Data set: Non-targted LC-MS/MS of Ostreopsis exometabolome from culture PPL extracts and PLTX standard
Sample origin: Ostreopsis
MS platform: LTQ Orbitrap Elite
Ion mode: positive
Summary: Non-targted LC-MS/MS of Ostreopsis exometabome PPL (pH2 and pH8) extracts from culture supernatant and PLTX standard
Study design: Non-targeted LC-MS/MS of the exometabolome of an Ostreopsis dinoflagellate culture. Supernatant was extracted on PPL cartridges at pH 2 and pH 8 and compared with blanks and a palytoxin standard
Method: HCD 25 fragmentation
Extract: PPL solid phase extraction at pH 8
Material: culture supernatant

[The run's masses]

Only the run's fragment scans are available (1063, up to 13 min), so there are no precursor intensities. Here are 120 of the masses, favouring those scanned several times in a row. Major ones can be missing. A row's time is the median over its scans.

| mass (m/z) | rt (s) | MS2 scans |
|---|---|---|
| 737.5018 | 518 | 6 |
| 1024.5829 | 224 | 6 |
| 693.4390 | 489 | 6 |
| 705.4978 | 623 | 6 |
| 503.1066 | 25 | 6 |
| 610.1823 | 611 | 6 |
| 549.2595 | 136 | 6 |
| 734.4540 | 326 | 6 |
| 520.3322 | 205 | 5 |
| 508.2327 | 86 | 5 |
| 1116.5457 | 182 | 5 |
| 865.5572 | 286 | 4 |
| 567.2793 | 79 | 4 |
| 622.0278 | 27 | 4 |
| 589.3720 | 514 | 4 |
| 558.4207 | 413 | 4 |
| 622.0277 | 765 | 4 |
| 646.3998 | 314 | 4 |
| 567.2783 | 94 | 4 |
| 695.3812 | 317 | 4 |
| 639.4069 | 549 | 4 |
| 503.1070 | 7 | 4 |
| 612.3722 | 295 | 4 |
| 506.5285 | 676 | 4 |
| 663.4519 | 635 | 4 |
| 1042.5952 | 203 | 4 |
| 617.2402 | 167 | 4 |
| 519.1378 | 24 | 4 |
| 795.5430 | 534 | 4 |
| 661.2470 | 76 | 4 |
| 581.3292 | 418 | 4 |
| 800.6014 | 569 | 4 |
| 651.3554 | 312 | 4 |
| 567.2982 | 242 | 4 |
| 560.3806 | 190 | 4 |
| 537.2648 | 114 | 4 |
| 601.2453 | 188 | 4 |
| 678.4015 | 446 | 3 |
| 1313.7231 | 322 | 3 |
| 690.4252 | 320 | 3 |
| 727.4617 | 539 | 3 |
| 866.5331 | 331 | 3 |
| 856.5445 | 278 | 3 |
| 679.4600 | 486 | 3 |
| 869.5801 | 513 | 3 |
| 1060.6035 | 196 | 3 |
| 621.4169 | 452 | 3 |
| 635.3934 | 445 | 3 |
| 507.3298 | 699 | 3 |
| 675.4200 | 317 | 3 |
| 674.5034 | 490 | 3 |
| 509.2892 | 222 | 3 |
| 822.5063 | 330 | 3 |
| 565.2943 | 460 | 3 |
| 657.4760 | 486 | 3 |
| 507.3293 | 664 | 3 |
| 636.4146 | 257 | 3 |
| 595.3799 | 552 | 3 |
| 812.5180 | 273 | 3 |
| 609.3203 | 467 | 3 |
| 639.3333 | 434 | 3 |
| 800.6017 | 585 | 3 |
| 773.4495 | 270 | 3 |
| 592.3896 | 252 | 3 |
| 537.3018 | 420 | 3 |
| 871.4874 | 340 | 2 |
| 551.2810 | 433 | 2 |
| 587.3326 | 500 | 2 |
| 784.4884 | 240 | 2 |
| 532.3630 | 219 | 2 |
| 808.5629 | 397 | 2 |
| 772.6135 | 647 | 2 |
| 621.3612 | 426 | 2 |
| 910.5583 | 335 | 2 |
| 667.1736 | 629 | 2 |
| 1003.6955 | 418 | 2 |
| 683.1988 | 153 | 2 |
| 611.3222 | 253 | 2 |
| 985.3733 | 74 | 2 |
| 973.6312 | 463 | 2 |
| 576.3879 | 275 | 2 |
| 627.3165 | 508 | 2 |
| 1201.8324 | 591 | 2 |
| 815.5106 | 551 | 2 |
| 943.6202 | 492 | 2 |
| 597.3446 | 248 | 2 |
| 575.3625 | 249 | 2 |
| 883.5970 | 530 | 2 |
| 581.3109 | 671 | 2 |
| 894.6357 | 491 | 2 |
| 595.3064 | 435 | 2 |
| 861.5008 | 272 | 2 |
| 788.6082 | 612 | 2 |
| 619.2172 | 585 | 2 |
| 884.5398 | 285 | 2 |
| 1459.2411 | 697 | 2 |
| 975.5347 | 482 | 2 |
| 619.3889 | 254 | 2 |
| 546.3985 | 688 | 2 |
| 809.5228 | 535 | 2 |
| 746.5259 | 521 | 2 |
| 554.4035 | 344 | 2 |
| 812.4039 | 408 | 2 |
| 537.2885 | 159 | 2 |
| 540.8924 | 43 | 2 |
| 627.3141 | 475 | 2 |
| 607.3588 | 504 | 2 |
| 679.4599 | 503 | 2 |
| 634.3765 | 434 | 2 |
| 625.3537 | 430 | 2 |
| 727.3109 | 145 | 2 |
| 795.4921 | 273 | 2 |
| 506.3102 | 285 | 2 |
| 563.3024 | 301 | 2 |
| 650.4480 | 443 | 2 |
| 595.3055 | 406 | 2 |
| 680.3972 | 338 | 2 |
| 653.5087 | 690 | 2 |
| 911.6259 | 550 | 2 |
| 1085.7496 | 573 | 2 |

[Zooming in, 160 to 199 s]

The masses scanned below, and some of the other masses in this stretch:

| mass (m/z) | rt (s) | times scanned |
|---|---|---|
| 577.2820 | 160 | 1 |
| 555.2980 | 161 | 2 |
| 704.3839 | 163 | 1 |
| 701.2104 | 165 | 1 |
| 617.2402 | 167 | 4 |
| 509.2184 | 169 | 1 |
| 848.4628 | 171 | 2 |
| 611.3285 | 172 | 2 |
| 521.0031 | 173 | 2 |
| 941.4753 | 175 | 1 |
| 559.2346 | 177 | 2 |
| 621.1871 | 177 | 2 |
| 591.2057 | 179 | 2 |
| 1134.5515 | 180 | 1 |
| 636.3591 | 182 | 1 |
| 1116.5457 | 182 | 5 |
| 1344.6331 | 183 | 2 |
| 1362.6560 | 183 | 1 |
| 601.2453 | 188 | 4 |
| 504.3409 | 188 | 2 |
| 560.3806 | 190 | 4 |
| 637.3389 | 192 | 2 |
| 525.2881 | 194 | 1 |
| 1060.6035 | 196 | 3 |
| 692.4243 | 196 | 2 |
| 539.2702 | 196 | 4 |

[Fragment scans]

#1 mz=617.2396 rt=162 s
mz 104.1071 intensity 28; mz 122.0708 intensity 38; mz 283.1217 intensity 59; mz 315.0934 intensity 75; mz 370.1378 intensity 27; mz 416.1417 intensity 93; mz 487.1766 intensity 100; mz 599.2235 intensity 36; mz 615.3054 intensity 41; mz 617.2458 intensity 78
Small ions: 122.0708 C6H8N3+, 104.1071 C5H14NO+. Possible markers: 104.1071 (choline). No formula scored well. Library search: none.

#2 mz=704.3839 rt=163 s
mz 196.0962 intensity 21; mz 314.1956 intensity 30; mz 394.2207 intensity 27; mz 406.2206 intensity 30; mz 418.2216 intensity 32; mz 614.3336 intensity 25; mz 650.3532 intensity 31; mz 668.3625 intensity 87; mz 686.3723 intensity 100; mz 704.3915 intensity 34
Precursor loses H2O to 686.3723, 2 H2O to 668.3625, 3 H2O to 650.3532. No formula scored well. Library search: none.

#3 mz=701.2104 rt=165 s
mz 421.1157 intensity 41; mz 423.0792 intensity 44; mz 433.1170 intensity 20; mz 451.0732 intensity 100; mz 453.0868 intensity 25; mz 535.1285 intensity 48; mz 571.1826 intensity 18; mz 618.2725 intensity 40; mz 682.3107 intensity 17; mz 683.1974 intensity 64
Precursor loses H2O to 683.1974. Candidate ion formulas, none certain: C38H34N2NaO10+ 0.88. If right, neutral C38H34N2O10, [M+Na]+. If C38H34N2NaO10+: fragment formulas: 683.1974 C38H32N2NaO9+, 451.0732 C20H16N2NaO9+, 423.0792 C19H16N2NaO8+. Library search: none.

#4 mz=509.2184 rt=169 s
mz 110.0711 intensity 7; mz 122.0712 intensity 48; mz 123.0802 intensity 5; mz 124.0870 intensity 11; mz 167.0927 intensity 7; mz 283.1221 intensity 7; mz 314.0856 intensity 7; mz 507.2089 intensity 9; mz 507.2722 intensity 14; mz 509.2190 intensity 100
Small ions: 123.0802 C8H11O+, 110.0711 C5H8N3+. Possible markers: 110.0711 (histidine immonium). No formula scored well. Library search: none.

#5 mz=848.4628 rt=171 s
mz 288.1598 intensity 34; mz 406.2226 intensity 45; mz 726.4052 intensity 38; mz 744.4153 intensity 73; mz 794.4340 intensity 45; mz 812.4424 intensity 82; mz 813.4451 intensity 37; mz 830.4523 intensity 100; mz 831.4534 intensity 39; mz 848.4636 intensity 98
Precursor loses H2O to 830.4523, 2 H2O to 812.4424. No formula scored well. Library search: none.

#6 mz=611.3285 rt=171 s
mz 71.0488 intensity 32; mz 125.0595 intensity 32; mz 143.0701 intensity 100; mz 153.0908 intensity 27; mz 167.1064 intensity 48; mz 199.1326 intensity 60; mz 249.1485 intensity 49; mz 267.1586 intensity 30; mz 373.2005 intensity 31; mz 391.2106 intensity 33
Small ions: 143.0701 C7H11O3+, 125.0595 C7H9O2+. No formula scored well. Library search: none.

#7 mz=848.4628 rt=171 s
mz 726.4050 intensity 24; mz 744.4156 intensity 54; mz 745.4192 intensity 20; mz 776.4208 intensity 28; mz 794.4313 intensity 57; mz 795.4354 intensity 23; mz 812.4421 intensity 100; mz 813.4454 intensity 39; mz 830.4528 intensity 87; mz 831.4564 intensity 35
Precursor loses H2O to 830.4528, 2 H2O to 812.4421, 3 H2O to 794.4313. No formula scored well. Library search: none.

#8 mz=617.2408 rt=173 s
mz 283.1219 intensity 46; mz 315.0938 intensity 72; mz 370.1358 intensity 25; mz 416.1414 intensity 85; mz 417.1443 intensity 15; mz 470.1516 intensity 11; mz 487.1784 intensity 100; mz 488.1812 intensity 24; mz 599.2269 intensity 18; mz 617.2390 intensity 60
No formula scored well. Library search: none.

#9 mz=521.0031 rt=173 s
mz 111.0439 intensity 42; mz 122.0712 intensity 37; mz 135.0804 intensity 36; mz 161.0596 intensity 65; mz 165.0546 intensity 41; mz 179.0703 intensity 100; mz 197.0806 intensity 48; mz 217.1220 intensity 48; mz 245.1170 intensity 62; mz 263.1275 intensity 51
Small ions: 135.0804 C9H11O+, 111.0439 C6H7O2+. No formula scored well. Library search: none.

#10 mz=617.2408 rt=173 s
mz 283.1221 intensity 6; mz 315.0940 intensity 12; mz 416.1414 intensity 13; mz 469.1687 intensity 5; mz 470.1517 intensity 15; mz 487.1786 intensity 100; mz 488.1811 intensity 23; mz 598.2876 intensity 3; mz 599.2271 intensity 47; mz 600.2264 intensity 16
No formula scored well. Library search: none.

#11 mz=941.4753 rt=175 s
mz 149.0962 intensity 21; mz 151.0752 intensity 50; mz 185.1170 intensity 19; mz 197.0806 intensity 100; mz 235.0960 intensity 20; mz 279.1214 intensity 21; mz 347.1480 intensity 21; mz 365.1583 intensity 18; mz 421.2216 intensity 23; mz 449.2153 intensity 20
Small ions: 149.0962 C10H13O+. No formula scored well. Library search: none.

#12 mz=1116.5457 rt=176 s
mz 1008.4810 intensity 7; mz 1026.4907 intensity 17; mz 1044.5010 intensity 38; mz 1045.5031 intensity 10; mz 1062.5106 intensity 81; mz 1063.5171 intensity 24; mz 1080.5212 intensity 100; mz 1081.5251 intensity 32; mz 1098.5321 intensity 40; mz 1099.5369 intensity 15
Precursor loses H2O to 1098.5321, 2 H2O to 1080.5212, 3 H2O to 1062.5106. No formula scored well. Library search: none.

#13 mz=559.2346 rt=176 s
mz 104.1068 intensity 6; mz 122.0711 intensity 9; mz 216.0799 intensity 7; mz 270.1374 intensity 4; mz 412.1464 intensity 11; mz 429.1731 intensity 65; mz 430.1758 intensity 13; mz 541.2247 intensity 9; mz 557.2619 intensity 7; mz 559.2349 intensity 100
Tentative composition C23H39N6O6S2+.
Fragment ions: m/z 104.1068 C5H14NO+; m/z 122.0711 C6H8N3+; m/z 412.1464 C17H26N5O3S2+; m/z 429.1731 C17H29N6O3S2+; m/z 541.2247 C23H37N6O5S2+ loss of H2O; m/z 559.2349 precursor
Structure candidates for C23H38N6O6S2 [M+H]+, most likely first: CC(=C(CCO)SSCCNC(=O)CCNC(=O)C(O)C(C)(C)CO)N(C=O)Cc1cnc(C)nc1N (in silico), p=14%; something else, p=86%

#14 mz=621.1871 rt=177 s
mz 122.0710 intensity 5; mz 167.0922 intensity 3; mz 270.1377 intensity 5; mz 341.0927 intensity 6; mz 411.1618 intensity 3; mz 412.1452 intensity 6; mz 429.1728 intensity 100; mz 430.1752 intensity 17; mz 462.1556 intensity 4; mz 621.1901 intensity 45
Candidate ion formulas, none certain: C27H33N4O11S+ 0.09. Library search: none.

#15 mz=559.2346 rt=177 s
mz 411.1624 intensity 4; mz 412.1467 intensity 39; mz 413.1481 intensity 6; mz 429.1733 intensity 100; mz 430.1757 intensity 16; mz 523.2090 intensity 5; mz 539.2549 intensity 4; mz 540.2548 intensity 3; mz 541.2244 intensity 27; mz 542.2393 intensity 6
Tentative composition C23H39N6O6S2+. Class: Organooxygen compounds.
Fragment ions: m/z 412.1467 C17H26N5O3S2+; m/z 429.1733 C17H29N6O3S2+; m/z 541.2244 C23H37N6O5S2+ loss of H2O
Structure candidates for C23H38N6O6S2 [M+H]+, most likely first: CC(=C(CCO)SSCCNC(=O)CCNC(=O)C(O)C(C)(C)CO)N(C=O)Cc1cnc(C)nc1N (in silico), p=14%; something else, p=86%

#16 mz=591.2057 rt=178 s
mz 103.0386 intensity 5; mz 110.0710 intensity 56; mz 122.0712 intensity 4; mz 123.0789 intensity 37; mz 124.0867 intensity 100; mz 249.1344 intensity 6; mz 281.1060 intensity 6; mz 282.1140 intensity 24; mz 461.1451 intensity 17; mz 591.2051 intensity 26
Small ions: 124.0867 C6H10N3+, 110.0710 C5H8N3+. Possible markers: 110.0710 (histidine immonium). No formula scored well. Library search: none.

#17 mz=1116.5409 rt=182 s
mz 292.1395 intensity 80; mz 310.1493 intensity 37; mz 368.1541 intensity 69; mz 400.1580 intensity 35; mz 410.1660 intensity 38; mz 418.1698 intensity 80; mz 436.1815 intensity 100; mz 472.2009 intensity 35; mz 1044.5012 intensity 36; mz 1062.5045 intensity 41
Tentative composition C47H78N11O20+. Another ion of the same compound would help confirm this.
Fragment ions: m/z 1062.5045 C47H72N11O17+ loss of 3 H2O

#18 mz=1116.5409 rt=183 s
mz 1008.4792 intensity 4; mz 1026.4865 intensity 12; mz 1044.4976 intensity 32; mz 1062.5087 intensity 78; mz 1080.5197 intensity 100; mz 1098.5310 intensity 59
Tentative composition C47H78N11O20+. Another ion of the same compound would help confirm this.
Fragment ions: m/z 1062.5087 C47H72N11O17+ loss of 3 H2O; m/z 1080.5197 C47H74N11O18+ loss of 2 H2O; m/z 1098.5310 C47H76N11O19+ loss of H2O

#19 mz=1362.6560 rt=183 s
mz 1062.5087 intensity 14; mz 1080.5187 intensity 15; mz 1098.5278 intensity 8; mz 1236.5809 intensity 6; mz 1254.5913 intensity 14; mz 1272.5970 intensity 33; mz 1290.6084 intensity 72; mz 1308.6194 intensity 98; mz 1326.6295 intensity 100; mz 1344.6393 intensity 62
Precursor loses H2O to 1344.6393, 2 H2O to 1326.6295, 3 H2O to 1308.6194. No formula scored well. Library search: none.

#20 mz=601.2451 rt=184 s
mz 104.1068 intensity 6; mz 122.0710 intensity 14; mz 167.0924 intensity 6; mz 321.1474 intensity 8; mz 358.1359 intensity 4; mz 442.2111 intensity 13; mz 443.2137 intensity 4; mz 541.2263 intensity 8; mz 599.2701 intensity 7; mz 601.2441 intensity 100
Tentative composition C25H41N6O7S2+.
Fragment ions: m/z 104.1068 C5H14NO+; m/z 122.0710 C6H8N3+; m/z 167.0924 C7H11N4O+; m/z 442.2111 C19H32N5O5S+; m/z 541.2263 C23H37N6O5S2+ loss of C2H4O2; m/z 601.2441 precursor

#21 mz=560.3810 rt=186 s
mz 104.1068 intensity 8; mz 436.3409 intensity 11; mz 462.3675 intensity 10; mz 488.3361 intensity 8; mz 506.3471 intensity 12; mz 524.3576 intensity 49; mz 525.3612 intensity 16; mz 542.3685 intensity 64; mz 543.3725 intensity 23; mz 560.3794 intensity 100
Likely formula C29H53NO9 ([M+H]+, ion C29H54NO9+).
Fragment ions: m/z 104.1068 C5H14NO+; m/z 436.3409 C26H46NO4+; m/z 488.3361 C29H46NO5+; m/z 506.3471 C29H48NO6+ loss of 3 H2O; m/z 524.3576 C29H50NO7+ loss of 2 H2O; m/z 542.3685 C29H52NO8+ loss of H2O; m/z 560.3794 precursor

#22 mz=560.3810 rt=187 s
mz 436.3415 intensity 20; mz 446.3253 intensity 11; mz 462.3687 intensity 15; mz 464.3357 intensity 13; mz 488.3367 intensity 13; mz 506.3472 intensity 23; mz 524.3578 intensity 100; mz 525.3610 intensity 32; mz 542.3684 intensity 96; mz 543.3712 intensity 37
Likely formula C29H53NO9 ([M+H]+, ion C29H54NO9+).
Fragment ions: m/z 436.3415 C26H46NO4+; m/z 446.3253 C27H44NO4+; m/z 464.3357 C27H46NO5+; m/z 488.3367 C29H46NO5+; m/z 506.3472 C29H48NO6+ loss of 3 H2O; m/z 524.3578 C29H50NO7+ loss of 2 H2O; m/z 542.3684 C29H52NO8+ loss of H2O

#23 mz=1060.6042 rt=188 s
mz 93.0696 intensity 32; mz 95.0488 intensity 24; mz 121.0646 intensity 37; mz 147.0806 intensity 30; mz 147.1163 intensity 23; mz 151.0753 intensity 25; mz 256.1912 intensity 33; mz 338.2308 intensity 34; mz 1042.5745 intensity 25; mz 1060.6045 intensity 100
Tentative composition C53H90NO20+. Another ion of the same compound would help confirm this.
Fragment ions: m/z 93.0696 C7H9+; m/z 95.0488 C6H7O+; m/z 121.0646 C8H9O+; m/z 147.0806 C10H11O+; m/z 147.1163 C11H15+; m/z 151.0753 C9H11O2+; m/z 256.1912 C14H26NO3+; m/z 338.2308 C19H32NO4+; m/z 1060.6045 precursor

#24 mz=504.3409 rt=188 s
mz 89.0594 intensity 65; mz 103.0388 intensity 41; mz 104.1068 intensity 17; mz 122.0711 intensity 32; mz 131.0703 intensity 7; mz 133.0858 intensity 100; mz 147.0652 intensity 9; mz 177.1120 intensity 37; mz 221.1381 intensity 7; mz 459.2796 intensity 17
Likely formula C22H46O11 ([M+NH4]+, ion C22H50NO11+). Class: Organooxygen compounds.
Fragment ions: m/z 89.0594 C4H9O2+; m/z 103.0388 C4H7O3+; m/z 131.0703 C6H11O3+; m/z 147.0652 C6H11O4+; m/z 177.1120 C8H17O4+; m/z 221.1381 C10H21O5+; m/z 459.2796 C20H43O11+ loss of C2H7N
Structure candidates for C22H46O11 [M+NH4]+, most likely first: CCOCCOCCOCCOCCOCCOCCOCCOCCOCCOCCO, p=10%; OCCOCCOCCOCCOCCCCOCCOCCOCCOCCOCCO, p=7%; something else, p=83%

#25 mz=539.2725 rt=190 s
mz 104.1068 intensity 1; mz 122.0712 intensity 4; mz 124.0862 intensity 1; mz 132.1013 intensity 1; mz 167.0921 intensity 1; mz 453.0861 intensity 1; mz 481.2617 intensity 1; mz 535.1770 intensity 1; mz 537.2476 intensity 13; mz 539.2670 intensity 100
Small ions: 124.0862 C6H10N3+, 104.1068 C5H14NO+. No formula scored well. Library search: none.

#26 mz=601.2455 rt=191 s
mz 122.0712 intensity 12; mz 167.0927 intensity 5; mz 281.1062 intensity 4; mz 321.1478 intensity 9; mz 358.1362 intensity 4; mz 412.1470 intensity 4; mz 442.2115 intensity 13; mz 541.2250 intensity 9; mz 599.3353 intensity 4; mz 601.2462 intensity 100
Tentative composition C25H41N6O7S2+.
Fragment ions: m/z 122.0712 C6H8N3+; m/z 167.0927 C7H11N4O+; m/z 442.2115 C19H32N5O5S+; m/z 541.2250 C23H37N6O5S2+ loss of C2H4O2; m/z 601.2462 precursor

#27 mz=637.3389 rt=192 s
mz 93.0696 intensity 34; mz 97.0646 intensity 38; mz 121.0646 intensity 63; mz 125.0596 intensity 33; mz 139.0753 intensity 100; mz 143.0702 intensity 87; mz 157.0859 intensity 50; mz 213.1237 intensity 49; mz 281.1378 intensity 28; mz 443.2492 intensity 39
Small ions: 157.0859 C8H13O3+, 143.0702 C7H11O3+, 125.0596 C7H9O2+, 121.0646 C8H9O+, 97.0646 C6H9O+, 93.0696 C7H9+. No formula scored well. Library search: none.

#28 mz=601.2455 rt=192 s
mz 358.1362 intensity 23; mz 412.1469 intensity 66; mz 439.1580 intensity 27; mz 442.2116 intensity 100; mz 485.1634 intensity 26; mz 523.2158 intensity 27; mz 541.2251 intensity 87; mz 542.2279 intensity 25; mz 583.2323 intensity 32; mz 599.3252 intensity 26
Precursor loses H2O to 583.2323, C2H4O2 to 541.2251. No formula scored well. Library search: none.

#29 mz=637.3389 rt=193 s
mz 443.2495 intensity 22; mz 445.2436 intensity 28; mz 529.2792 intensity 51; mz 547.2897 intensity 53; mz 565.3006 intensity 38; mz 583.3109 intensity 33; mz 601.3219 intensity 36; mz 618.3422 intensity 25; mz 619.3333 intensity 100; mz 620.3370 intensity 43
Tentative composition C38H45N4O5+.
Fragment ions: m/z 443.2495 C32H31N2+; m/z 445.2436 C23H33N4O5+; m/z 529.2792 C31H37N4O4+; m/z 547.2897 C31H39N4O5+ loss of C7H6

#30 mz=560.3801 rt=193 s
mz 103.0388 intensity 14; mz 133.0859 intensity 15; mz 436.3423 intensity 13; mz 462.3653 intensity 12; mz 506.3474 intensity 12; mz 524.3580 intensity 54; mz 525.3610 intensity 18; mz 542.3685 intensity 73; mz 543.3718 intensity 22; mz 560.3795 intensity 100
Likely formula C29H53NO9 ([M+H]+, ion C29H54NO9+).
Fragment ions: m/z 103.0388 C4H7O3+; m/z 436.3423 C26H46NO4+; m/z 506.3474 C29H48NO6+ loss of 3 H2O; m/z 524.3580 C29H50NO7+ loss of 2 H2O; m/z 542.3685 C29H52NO8+ loss of H2O; m/z 560.3795 precursor

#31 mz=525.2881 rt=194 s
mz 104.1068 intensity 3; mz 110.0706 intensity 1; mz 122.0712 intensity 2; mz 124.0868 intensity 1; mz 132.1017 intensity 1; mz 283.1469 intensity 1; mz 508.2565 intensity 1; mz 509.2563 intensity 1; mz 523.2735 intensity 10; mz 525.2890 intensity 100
Tentative composition C22H46NaO12+. Another ion of the same compound would help confirm this.

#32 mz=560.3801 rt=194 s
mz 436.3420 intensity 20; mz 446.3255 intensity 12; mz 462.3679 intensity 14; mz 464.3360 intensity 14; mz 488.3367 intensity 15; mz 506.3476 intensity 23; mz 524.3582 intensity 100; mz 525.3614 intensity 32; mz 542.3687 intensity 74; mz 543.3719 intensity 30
Likely formula C29H53NO9 ([M+H]+, ion C29H54NO9+).
Fragment ions: m/z 436.3420 C26H46NO4+; m/z 446.3255 C27H44NO4+; m/z 464.3360 C27H46NO5+; m/z 488.3367 C29H46NO5+; m/z 506.3476 C29H48NO6+ loss of 3 H2O; m/z 524.3582 C29H50NO7+ loss of 2 H2O; m/z 542.3687 C29H52NO8+ loss of H2O

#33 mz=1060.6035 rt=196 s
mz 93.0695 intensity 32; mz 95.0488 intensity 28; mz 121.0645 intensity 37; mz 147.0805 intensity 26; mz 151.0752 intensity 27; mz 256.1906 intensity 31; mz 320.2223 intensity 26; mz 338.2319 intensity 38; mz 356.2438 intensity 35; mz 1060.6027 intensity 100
Tentative composition C53H90NO20+. Another ion of the same compound would help confirm this.
Fragment ions: m/z 93.0695 C7H9+; m/z 95.0488 C6H7O+; m/z 121.0645 C8H9O+; m/z 147.0805 C10H11O+; m/z 151.0752 C9H11O2+; m/z 256.1906 C14H26NO3+; m/z 320.2223 C19H30NO3+; m/z 338.2319 C19H32NO4+; m/z 356.2438 C19H34NO5+; m/z 1060.6027 precursor

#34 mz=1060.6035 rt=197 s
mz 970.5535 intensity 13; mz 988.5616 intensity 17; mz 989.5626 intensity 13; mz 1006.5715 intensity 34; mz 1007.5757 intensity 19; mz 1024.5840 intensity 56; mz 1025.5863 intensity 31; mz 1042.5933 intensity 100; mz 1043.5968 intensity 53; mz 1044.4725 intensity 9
Tentative composition C53H90NO20+. Another ion of the same compound would help confirm this.
Fragment ions: m/z 988.5616 C53H82NO16+; m/z 989.5626 C50H85O19+ loss of C3H5NO; m/z 1006.5715 C53H84NO17+ loss of 3 H2O; m/z 1007.5757 C50H87O20+ loss of C3H3N; m/z 1024.5840 C53H86NO18+ loss of 2 H2O; m/z 1025.5863 C53H87NO18+•; m/z 1042.5933 C53H88NO19+ loss of H2O; m/z 1043.5968 C53H89NO19+•

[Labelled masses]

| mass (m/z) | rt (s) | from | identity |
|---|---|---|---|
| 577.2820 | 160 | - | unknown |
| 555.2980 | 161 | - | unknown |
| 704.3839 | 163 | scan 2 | unknown |
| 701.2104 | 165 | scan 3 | unknown |
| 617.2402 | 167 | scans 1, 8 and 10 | unknown |
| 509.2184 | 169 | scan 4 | unknown |
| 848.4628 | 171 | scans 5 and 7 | unknown |
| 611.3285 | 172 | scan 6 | unknown |
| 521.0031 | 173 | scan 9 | unknown |
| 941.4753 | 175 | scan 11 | unknown |
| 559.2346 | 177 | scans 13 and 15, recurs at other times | tentatively C23H39N6O6S2+ (perhaps background, or a peak's tail) |
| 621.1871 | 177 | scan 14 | unknown |
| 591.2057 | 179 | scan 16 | unknown |
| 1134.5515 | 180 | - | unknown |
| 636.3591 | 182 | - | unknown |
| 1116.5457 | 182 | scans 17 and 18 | tentatively C47H78N11O20+ |
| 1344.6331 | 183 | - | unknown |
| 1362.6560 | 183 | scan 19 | unknown |
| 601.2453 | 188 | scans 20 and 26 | tentatively C25H41N6O7S2+ |
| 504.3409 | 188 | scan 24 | probably C22H46O11 [M+NH4]+ |
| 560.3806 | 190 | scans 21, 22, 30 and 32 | probably C29H53NO9 [M+H]+ |
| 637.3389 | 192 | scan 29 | tentatively C38H45N4O5+ |
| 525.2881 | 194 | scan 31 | tentatively C22H46NaO12+ |
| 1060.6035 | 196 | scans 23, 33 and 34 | tentatively C53H90NO20+ |
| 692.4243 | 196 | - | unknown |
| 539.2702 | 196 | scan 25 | unknown |